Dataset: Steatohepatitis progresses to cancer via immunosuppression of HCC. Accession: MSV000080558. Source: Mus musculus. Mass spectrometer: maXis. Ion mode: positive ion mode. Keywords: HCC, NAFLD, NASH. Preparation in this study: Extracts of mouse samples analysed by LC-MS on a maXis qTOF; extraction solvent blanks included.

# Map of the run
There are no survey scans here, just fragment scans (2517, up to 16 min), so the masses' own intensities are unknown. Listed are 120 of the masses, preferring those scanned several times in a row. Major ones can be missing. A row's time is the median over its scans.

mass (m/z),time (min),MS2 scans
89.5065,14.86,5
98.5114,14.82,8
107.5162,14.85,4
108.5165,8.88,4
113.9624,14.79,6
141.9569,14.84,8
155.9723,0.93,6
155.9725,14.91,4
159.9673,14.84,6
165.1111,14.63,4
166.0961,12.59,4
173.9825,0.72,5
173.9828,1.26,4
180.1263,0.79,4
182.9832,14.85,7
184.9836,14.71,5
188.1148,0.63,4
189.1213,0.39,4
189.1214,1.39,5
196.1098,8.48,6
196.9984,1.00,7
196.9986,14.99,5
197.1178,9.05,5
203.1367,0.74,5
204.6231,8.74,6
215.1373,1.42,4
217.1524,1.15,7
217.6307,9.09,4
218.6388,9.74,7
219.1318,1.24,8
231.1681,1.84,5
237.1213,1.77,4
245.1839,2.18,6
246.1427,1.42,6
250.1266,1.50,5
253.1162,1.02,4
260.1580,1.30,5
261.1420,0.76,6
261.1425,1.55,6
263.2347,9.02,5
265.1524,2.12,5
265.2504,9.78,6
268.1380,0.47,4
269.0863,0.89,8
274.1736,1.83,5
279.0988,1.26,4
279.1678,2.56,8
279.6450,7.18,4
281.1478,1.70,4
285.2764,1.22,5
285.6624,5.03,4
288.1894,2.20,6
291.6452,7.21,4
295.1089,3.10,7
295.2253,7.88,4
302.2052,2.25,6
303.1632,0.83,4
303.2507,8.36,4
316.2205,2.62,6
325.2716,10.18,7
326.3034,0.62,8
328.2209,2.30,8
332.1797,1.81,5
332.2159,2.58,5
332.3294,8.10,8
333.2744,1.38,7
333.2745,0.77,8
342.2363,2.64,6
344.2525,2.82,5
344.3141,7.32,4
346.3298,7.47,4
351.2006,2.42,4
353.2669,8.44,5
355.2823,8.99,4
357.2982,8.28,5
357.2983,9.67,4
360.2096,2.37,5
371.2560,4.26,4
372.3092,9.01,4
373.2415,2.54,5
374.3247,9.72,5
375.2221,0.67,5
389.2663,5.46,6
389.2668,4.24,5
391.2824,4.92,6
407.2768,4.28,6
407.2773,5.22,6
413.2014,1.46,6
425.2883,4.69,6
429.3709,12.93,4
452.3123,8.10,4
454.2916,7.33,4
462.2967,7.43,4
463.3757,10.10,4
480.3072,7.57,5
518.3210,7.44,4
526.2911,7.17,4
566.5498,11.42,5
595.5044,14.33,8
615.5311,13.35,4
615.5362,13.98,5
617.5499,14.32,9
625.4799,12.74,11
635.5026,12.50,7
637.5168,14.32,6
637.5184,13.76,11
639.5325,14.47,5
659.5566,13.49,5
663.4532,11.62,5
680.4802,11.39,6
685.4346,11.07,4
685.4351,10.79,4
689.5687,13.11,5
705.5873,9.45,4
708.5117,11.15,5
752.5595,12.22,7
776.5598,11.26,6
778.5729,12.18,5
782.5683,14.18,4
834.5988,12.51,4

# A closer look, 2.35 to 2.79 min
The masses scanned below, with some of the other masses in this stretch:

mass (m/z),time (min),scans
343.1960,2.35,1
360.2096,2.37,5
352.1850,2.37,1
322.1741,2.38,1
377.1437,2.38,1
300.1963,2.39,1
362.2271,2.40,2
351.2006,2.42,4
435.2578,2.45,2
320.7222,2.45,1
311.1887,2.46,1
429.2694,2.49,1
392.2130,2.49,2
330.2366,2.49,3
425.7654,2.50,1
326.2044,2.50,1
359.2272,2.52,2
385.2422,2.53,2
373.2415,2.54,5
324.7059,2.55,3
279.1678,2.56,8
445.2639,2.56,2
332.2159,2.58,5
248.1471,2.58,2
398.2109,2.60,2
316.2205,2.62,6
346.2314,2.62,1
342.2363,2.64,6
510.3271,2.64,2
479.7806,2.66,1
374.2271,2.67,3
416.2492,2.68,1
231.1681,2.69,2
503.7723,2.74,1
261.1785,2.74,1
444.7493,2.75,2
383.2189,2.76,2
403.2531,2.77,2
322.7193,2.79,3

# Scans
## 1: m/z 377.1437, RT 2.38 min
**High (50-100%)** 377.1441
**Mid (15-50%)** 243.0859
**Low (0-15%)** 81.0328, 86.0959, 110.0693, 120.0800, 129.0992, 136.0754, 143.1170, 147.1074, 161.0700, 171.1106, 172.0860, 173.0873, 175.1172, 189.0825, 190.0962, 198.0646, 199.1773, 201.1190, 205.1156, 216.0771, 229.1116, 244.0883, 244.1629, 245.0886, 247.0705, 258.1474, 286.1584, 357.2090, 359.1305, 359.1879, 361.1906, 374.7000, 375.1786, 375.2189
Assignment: [M+H]+ of C17H20N4O6; best candidate, uncertain: Riboflavin, Cc1cc2nc3c(=O)[nH]c(=O)nc-3n(CC(O)C(O)C(O)CO)c2cc1C. Class: Pteridines and derivatives.
Candidates for C17H20N4O6 [M+H]+, with the chance of each:
Riboflavin, Cc1cc2nc3c(=O)[nH]c(=O)nc-3n(CC(O)C(O)C(O)CO)c2cc1C (56%)
Cc1ccc2c(nc3c(=O)[nH]c(=O)nc-3n2CC(O)C(O)C(O)CO)c1C (9%)
Cc1ccc2nc3c(=O)[nH]c(=O)nc-3n(CC(O)C(O)C(O)CO)c2c1C (3%)
none of these (32%)
Peaks:
377.1441: precursor
359.1305: C17H19N4O5+ (loss of H2O)
258.1474: C16H20NO2+
216.0771: C16H10N+
198.0646: C11H8N3O+
175.1172: C6H15N4O2+
172.0860: C10H10N3+
143.1170: C7H15N2O+
136.0754: C8H10NO+
86.0959: C5H12N+

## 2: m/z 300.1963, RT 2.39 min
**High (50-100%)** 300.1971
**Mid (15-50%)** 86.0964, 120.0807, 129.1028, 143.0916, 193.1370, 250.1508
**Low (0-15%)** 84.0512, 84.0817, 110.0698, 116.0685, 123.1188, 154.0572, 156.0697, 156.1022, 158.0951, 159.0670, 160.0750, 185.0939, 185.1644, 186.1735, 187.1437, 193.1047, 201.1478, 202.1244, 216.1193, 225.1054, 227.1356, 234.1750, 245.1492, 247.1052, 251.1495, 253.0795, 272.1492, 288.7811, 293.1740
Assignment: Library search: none. No confident formula. By mass alone: 116.0685 C5H10NO2+, 86.0964 C5H12N+, 84.0817 C5H10N+. Possible markers: 86.0964 (leucine or isoleucine immonium), 84.0817 (lysine or pipecolate immonium).

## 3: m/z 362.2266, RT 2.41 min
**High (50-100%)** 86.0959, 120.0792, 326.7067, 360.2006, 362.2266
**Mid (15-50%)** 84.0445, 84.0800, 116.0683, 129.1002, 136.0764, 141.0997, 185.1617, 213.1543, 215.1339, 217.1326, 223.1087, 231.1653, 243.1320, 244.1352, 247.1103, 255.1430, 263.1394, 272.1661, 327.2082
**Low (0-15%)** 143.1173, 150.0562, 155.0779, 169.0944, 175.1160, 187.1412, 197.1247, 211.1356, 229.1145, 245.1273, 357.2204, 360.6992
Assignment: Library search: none. No confident formula. By mass alone: 116.0683 C5H10NO2+, 86.0959 C5H12N+, 84.0800 C5H10N+, 84.0445 C4H6NO+. Possible markers: 86.0959 (leucine or isoleucine immonium), 84.0800 (lysine or pipecolate immonium), 84.0445 (glutamate or glutamine fragment).

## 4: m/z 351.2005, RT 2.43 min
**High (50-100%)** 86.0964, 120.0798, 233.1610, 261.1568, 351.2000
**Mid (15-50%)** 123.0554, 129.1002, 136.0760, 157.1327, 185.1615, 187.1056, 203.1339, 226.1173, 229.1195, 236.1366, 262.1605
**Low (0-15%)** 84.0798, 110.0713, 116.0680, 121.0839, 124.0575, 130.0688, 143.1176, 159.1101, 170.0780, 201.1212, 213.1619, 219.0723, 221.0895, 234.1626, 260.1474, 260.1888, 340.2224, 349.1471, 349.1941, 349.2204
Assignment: Ion C17H27N4O4+, likely [M+H]+ of C17H26N4O4; structure open. This scan alone may not settle the call.
Peaks:
351.2000: precursor
261.1568: C15H21N2O2+ (loss of C2H6N2O2)
236.1366: C12H18N3O2+
229.1195: C15H17O2+
226.1173: C10H16N3O3+
221.0895: C11H13N2O3+
219.0723: C11H11N2O3+
201.1212: C9H17N2O3+
187.1056: C8H15N2O3+
185.1615: C10H21N2O+
159.1101: C7H15N2O2+
157.1327: C8H17N2O+
143.1176: C7H15N2O+
136.0760: C8H10NO+
129.1002: C6H13N2O+
123.0554: C6H7N2O+
120.0798: C8H10N+
110.0713: C5H8N3+
86.0964: C5H12N+
84.0798: C5H10N+

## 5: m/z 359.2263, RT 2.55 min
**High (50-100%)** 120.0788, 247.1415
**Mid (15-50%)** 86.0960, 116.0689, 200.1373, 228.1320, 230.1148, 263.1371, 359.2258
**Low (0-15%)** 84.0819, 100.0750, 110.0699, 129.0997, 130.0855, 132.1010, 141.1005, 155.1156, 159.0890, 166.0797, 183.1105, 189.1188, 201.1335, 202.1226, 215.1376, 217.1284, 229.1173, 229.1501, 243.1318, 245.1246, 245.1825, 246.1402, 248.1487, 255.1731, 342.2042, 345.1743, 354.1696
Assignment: Ion formula probably C16H31N4O5+.
Peaks:
359.2258: precursor
263.1371: C14H19N2O3+
247.1415: C14H19N2O2+
245.1825: C12H25N2O3+
243.1318: C11H19N2O4+
230.1148: C14H16NO2+
229.1173: C10H17N2O4+
228.1320: C10H18N3O3+
215.1376: C10H19N2O3+
202.1226: C13H16NO+
201.1335: C8H17N4O2+
200.1373: C9H18N3O2+
183.1105: C9H15N2O2+
155.1156: C8H15N2O+
132.1010: C6H14NO2+
129.0997: C6H13N2O+
120.0788: C8H10N+
116.0689: C5H10NO2+
100.0750: C5H10NO+
86.0960: C5H12N+

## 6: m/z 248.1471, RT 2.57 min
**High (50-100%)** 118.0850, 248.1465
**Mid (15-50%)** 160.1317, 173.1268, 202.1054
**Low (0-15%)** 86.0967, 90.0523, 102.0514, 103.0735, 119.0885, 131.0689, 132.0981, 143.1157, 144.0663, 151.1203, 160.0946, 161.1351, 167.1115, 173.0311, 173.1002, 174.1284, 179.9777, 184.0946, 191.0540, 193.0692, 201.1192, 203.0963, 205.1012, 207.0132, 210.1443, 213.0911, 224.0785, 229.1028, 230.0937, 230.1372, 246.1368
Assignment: [M+H]+ of C11H21NO5; best candidate, uncertain: CCOC(=O)CCNC(=O)C(O)C(C)(C)CO. Class: Carboxylic acids and derivatives.
Candidates for C11H21NO5 [M+H]+, with the chance of each:
CCOC(=O)CCNC(=O)C(O)C(C)(C)CO (58%)
none of these (42%)
Peaks:
248.1465: precursor
230.1372: C11H20NO4+ (loss of H2O)
202.1054: C9H16NO4+ (loss of C2H6O)
184.0946: C9H14NO3+
160.1317: C8H18NO2+ (loss of C3H4O3)
160.0946: C7H14NO3+ (loss of C4H8O2)
131.0689: C6H11O3+
118.0850: C5H12NO2+
86.0967: C5H12N+

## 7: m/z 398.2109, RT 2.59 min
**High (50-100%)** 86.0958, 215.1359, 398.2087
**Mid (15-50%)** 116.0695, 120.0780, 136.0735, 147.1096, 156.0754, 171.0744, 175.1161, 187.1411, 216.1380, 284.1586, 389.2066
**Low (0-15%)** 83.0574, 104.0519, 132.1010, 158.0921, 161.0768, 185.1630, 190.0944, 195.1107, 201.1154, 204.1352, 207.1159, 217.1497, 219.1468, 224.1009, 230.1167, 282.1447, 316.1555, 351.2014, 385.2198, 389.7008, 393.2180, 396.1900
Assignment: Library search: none. No confident formula. By mass alone: 116.0695 C5H10NO2+, 86.0958 C5H12N+. Possible markers: 86.0958 (leucine or isoleucine immonium).

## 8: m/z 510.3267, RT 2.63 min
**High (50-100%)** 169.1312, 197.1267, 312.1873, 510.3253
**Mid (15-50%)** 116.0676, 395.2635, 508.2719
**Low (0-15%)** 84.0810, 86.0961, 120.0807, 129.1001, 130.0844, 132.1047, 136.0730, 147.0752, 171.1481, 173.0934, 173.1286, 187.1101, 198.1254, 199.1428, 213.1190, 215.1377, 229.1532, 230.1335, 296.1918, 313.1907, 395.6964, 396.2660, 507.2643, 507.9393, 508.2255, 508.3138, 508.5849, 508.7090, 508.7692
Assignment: [M+H]+ of C25H43N5O6; a weak lead is CC(C)C(N)C(=O)NC(C(=O)N1CCCC1C(=O)NC(C(=O)N1CCCC1C(=O)O)C(C)C)C(C)C or something close to it. Class: Polypeptides.
Candidates for C25H43N5O6 [M+H]+, with the chance of each:
CC(C)C(N)C(=O)NC(C(=O)N1CCCC1C(=O)NC(C(=O)N1CCCC1C(=O)O)C(C)C)C(C)C (41%)
CC(C)C(N)C(=O)NC(C(=O)NC(C(=O)N1CCCC1C(=O)N1CCCC1C(=O)O)C(C)C)C(C)C (7%)
CC(C)C(NC(=O)C1CCCN1)C(=O)NC(C(=O)NC(C(=O)N1CCCC1C(=O)O)C(C)C)C(C)C (in silico) (3%)
none of these (49%)
Peaks:
510.3253: precursor
395.2635: C20H35N4O4+
229.1532: C11H21N2O3+
215.1377: C10H19N2O3+
213.1190: C5H17N4O5+
199.1428: C10H19N2O2+
198.1254: C14H16N+
197.1267: C10H17N2O2+
187.1101: C13H15O+
173.1286: C8H17N2O2+
173.0934: C12H13O+
171.1481: C9H19N2O+
169.1312: C9H17N2O+
147.0752: C5H11N2O3+
130.0844: C6H12NO2+
129.1001: C6H13N2O+
120.0807: C8H10N+
86.0961: C5H12N+
84.0810: C5H10N+

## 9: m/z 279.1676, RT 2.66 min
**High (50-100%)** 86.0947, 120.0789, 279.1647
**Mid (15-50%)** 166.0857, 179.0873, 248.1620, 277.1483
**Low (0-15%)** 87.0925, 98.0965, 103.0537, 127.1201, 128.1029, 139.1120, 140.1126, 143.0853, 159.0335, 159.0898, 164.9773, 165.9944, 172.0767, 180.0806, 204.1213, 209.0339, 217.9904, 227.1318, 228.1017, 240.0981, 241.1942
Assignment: Ion C15H23N2O3+, likely [M+H]+ of C15H22N2O3; structure open. Class: Carboxylic acids and derivatives.
Candidates for C15H22N2O3 [M+H]+, with the chance of each:
H-Leu-Phe-OH, CC(C)CC(N)C(=O)NC(Cc1ccccc1)C(=O)O (20%)
H-Ile-Phe, CCC(C)C(N)C(=O)NC(Cc1ccccc1)C(=O)O (9%)
none of these (71%)
Peaks:
279.1647: precursor
180.0806: C13H10N+
166.0857: C9H12NO2+
159.0898: C10H11N2+
143.0853: C11H11+
139.1120: C9H15O+
120.0789: C8H10N+
103.0537: C8H7+
98.0965: C6H12N+
87.0925: C4H11N2+
86.0947: C5H12N+

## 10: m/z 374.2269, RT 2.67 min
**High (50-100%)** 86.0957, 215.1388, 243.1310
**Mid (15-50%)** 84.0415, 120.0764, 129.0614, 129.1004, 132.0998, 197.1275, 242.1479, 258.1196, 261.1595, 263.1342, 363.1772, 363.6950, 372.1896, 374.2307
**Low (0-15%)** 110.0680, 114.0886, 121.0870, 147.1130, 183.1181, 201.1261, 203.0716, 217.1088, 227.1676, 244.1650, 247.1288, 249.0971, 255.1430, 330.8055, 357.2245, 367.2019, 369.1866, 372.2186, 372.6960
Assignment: Ion formula probably C17H32N3O6+.
Candidates for C17H31N3O6 [M+H]+, with the chance of each:
Glu-Ile-Leu, CCC(C)C(NC(=O)C(N)CCC(=O)O)C(=O)NC(CC(C)C)C(=O)O (7%)
Ile-Glu-Ile, CCC(C)C(N)C(=O)NC(CCC(=O)O)C(=O)NC(C(=O)O)C(C)CC (6%)
Leu-Glu-Ile, CCC(C)C(NC(=O)C(CCC(=O)O)NC(=O)C(N)CC(C)C)C(=O)O (5%)
Leu-Glu-Leu, CC(C)CC(N)C(=O)NC(CCC(=O)O)C(=O)NC(CC(C)C)C(=O)O (5%)
none of these (77%)
Peaks:
261.1595: C15H21N2O2+
258.1196: C14H16N3O2+
243.1310: C11H19N2O4+
242.1479: C11H20N3O3+
201.1261: C14H17O+
197.1275: C10H17N2O2+
147.1130: C6H15N2O2+
132.0998: C6H14NO2+
129.1004: C6H13N2O+
120.0764: C3H10N3O2+
86.0957: C5H12N+

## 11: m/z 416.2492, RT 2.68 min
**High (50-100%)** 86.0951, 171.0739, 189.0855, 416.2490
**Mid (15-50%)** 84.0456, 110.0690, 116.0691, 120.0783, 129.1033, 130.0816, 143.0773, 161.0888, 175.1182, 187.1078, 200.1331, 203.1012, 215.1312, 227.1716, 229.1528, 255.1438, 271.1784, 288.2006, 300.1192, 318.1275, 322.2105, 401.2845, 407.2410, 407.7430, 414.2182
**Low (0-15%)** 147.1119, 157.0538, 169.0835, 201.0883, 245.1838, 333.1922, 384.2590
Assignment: Ion formula probably C18H34N5O6+. The call may need more than this one scan.
Peaks:
416.2490: precursor
333.1922: C17H25N4O3+
322.2105: C17H28N3O3+ (loss of CH6N2O3)
300.1192: C12H18N3O6+
288.2006: C12H26N5O3+
271.1784: C17H23N2O+
255.1438: C11H19N4O3+
245.1838: C12H25N2O3+
229.1528: C11H21N2O3+
203.1012: C8H15N2O4+
201.0883: C13H13O2+
189.0855: C7H13N2O4+
187.1078: C8H15N2O3+
175.1182: C6H15N4O2+
171.0739: C7H11N2O3+
169.0835: C9H13O3+
147.1119: C6H15N2O2+
120.0783: C8H10N+
116.0691: C5H10NO2+
110.0690: C5H8N3+
86.0951: C5H12N+

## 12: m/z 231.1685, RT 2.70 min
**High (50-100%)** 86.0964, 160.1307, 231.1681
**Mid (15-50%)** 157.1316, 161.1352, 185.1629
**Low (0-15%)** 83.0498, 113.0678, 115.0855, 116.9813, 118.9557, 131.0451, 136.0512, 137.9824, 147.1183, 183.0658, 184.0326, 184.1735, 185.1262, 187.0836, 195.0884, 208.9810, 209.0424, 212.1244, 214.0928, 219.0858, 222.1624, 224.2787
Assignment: Ion C11H23N2O3+, likely [M+H]+ of C11H22N2O3; structure open. Class: Carboxylic acids and derivatives. This scan alone may not settle the call.
Candidates for C11H22N2O3 [M+H]+, with the chance of each:
CCOC(=O)C(CC(C)C)NC(=O)C(C)N (15%)
none of these (85%)
Peaks:
231.1681: precursor
185.1629: C10H21N2O+ (loss of CH2O2)
185.1262: C9H17N2O2+ (loss of C2H6O)
160.1307: C8H18NO2+ (loss of C3H5NO)
157.1316: C8H17N2O+ (loss of C3H6O2)
131.0451: C4H7N2O3+
115.0855: C5H11N2O+
86.0964: C5H12N+
83.0498: C5H7O+

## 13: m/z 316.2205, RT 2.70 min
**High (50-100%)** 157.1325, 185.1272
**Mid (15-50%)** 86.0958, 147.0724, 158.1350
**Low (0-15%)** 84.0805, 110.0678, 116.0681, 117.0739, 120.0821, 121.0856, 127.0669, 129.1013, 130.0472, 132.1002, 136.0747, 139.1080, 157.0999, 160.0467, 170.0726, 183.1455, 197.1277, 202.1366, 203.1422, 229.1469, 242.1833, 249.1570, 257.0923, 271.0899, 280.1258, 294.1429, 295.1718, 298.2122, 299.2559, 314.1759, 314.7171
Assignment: Ion formula probably C15H30N3O4+. This scan alone may not settle the call.
Candidates for C15H29N3O4 [M+H]+, with the chance of each:
Leu-Ala-Leu, CC(C)CC(N)C(=O)NC(C)C(=O)NC(CC(C)C)C(=O)O (10%)
Ala-Ile-Ile, CCC(C)C(NC(=O)C(NC(=O)C(C)N)C(C)CC)C(=O)O (5%)
Ala-Leu-Leu, CC(C)CC(NC(=O)C(CC(C)C)NC(=O)C(C)N)C(=O)O (3%)
Ala-Ile-Leu, CCC(C)C(NC(=O)C(C)N)C(=O)NC(CC(C)C)C(=O)O (3%)
Ala-Leu-Ile, CCC(C)C(NC(=O)C(CC(C)C)NC(=O)C(C)N)C(=O)O (3%)
none of these (76%)
Peaks:
298.2122: C15H28N3O3+ (loss of H2O)
249.1570: C14H21N2O2+
242.1833: C12H24N3O2+ (loss of C3H6O2)
203.1422: C14H19O+
197.1277: C10H17N2O2+
185.1272: C9H17N2O2+
157.1325: C8H17N2O+
157.0999: C12H13+
136.0747: C8H10NO+
132.1002: C6H14NO2+
130.0472: C5H8NO3+
129.1013: C6H13N2O+
116.0681: C5H10NO2+
86.0958: C5H12N+
84.0805: C5H10N+

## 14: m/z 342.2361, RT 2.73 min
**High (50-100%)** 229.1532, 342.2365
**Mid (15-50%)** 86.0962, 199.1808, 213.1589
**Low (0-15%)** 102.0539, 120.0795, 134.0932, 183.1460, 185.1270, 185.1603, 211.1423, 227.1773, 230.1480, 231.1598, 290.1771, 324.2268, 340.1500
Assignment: [M+H]+ of C17H31N3O4; a weak lead is diprotin A, CCC(C)C(N)C(=O)N1CCCC1C(=O)NC(C(=O)O)C(C)CC or something close to it. Class: Carboxylic acids and derivatives.
Candidates for C17H31N3O4 [M+H]+, with the chance of each:
diprotin A, CCC(C)C(N)C(=O)N1CCCC1C(=O)NC(C(=O)O)C(C)CC (15%)
none of these (85%)
Peaks:
342.2365: precursor
230.1480: C10H20N3O3+
229.1532: C11H21N2O3+
213.1589: C11H21N2O2+
211.1423: C11H19N2O2+
199.1808: C11H23N2O+
185.1270: C9H17N2O2+
183.1460: C10H19N2O+
120.0795: C8H10N+
102.0539: C4H8NO2+
86.0962: C5H12N+

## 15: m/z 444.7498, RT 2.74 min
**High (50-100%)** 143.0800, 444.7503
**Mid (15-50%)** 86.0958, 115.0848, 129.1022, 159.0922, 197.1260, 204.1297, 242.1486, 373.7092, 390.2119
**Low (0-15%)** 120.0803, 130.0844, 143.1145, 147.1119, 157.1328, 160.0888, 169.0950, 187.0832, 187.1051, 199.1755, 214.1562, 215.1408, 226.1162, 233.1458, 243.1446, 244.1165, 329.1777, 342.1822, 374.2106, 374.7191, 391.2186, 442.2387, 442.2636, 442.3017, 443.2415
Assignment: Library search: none. No confident formula. By mass alone: 120.0803 C8H10N+, 115.0848 C5H11N2O+, 86.0958 C5H12N+. Possible markers: 120.0803 (phenylalanine immonium), 86.0958 (leucine or isoleucine immonium).

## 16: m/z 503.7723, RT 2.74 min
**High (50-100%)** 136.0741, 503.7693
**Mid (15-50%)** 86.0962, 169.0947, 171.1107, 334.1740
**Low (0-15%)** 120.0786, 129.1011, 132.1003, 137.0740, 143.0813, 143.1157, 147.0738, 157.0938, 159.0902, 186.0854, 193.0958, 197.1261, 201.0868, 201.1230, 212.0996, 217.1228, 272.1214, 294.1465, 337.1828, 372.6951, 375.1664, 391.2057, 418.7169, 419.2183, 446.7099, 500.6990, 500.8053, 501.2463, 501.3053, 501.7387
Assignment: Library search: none. No confident formula. By mass alone: 147.0738 C5H11N2O3+, 86.0962 C5H12N+. Possible markers: 86.0962 (leucine or isoleucine immonium).

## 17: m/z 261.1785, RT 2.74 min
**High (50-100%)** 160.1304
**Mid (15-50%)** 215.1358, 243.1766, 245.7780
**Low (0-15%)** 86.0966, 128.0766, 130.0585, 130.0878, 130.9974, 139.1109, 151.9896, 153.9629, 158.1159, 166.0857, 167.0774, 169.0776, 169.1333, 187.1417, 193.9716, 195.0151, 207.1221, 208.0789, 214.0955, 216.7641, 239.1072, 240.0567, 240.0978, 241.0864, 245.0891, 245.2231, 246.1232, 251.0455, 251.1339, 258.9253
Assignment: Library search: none. Ranked ion formulas (unconfirmed): C12H25N2O4+, score 0.16. Mass differences fit C2H6O to 215.1358. By mass alone: 86.0966 C5H12N+.

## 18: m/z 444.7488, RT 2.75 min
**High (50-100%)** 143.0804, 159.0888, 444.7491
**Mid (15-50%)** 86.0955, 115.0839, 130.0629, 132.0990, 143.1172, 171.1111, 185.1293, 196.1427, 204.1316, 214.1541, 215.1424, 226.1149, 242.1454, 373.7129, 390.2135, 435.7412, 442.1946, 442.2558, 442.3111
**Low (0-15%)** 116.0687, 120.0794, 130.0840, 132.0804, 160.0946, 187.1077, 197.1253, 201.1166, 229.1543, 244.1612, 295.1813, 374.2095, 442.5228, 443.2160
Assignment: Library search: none. No confident formula. By mass alone: 116.0687 C5H10NO2+, 115.0839 C5H11N2O+, 86.0955 C5H12N+. Possible markers: 86.0955 (leucine or isoleucine immonium).

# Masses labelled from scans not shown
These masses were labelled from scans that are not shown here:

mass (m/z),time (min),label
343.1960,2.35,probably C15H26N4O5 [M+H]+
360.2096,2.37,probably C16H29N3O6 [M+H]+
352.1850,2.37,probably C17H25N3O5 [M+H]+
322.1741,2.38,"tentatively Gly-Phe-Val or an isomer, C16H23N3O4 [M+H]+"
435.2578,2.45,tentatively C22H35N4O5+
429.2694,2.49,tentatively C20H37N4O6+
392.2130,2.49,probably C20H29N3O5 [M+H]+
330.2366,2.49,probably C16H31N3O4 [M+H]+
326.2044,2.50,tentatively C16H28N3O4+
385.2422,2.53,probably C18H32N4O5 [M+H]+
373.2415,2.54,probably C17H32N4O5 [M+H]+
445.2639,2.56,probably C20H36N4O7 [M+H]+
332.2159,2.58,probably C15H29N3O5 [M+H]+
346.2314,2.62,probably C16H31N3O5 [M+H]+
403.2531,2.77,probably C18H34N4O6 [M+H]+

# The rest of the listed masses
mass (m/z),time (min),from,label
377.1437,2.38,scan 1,"tentatively Riboflavin, C17H20N4O6 [M+H]+"
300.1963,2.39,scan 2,unknown
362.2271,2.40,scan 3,unknown
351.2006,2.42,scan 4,probably C17H26N4O4 [M+H]+
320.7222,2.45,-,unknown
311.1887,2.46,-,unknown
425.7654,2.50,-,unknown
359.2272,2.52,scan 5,tentatively C16H31N4O5+
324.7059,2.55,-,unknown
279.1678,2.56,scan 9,probably C15H22N2O3 [M+H]+
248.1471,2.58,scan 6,"tentatively CCOC(=O)CCNC(=O)C(O)C(C)(C)CO, C11H21NO5 [M+H]+"
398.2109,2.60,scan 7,unknown
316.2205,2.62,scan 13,tentatively C15H30N3O4+
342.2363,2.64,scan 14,"tentatively diprotin A or an isomer, C17H31N3O4 [M+H]+"
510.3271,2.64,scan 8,"tentatively CC(C)C(N)C(=O)NC(C(=O)N1CCCC1C(=O)NC(C(=O)N1CCCC1C(=O)O)C(C)C)C(C)C or an isomer, C25H43N5O6 [M+H]+"
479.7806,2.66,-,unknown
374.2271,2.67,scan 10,tentatively C17H32N3O6+
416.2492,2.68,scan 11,tentatively C18H34N5O6+
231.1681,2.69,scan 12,probably C11H22N2O3 [M+H]+
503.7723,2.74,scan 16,unknown
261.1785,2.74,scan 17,unknown
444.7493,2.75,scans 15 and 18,unknown
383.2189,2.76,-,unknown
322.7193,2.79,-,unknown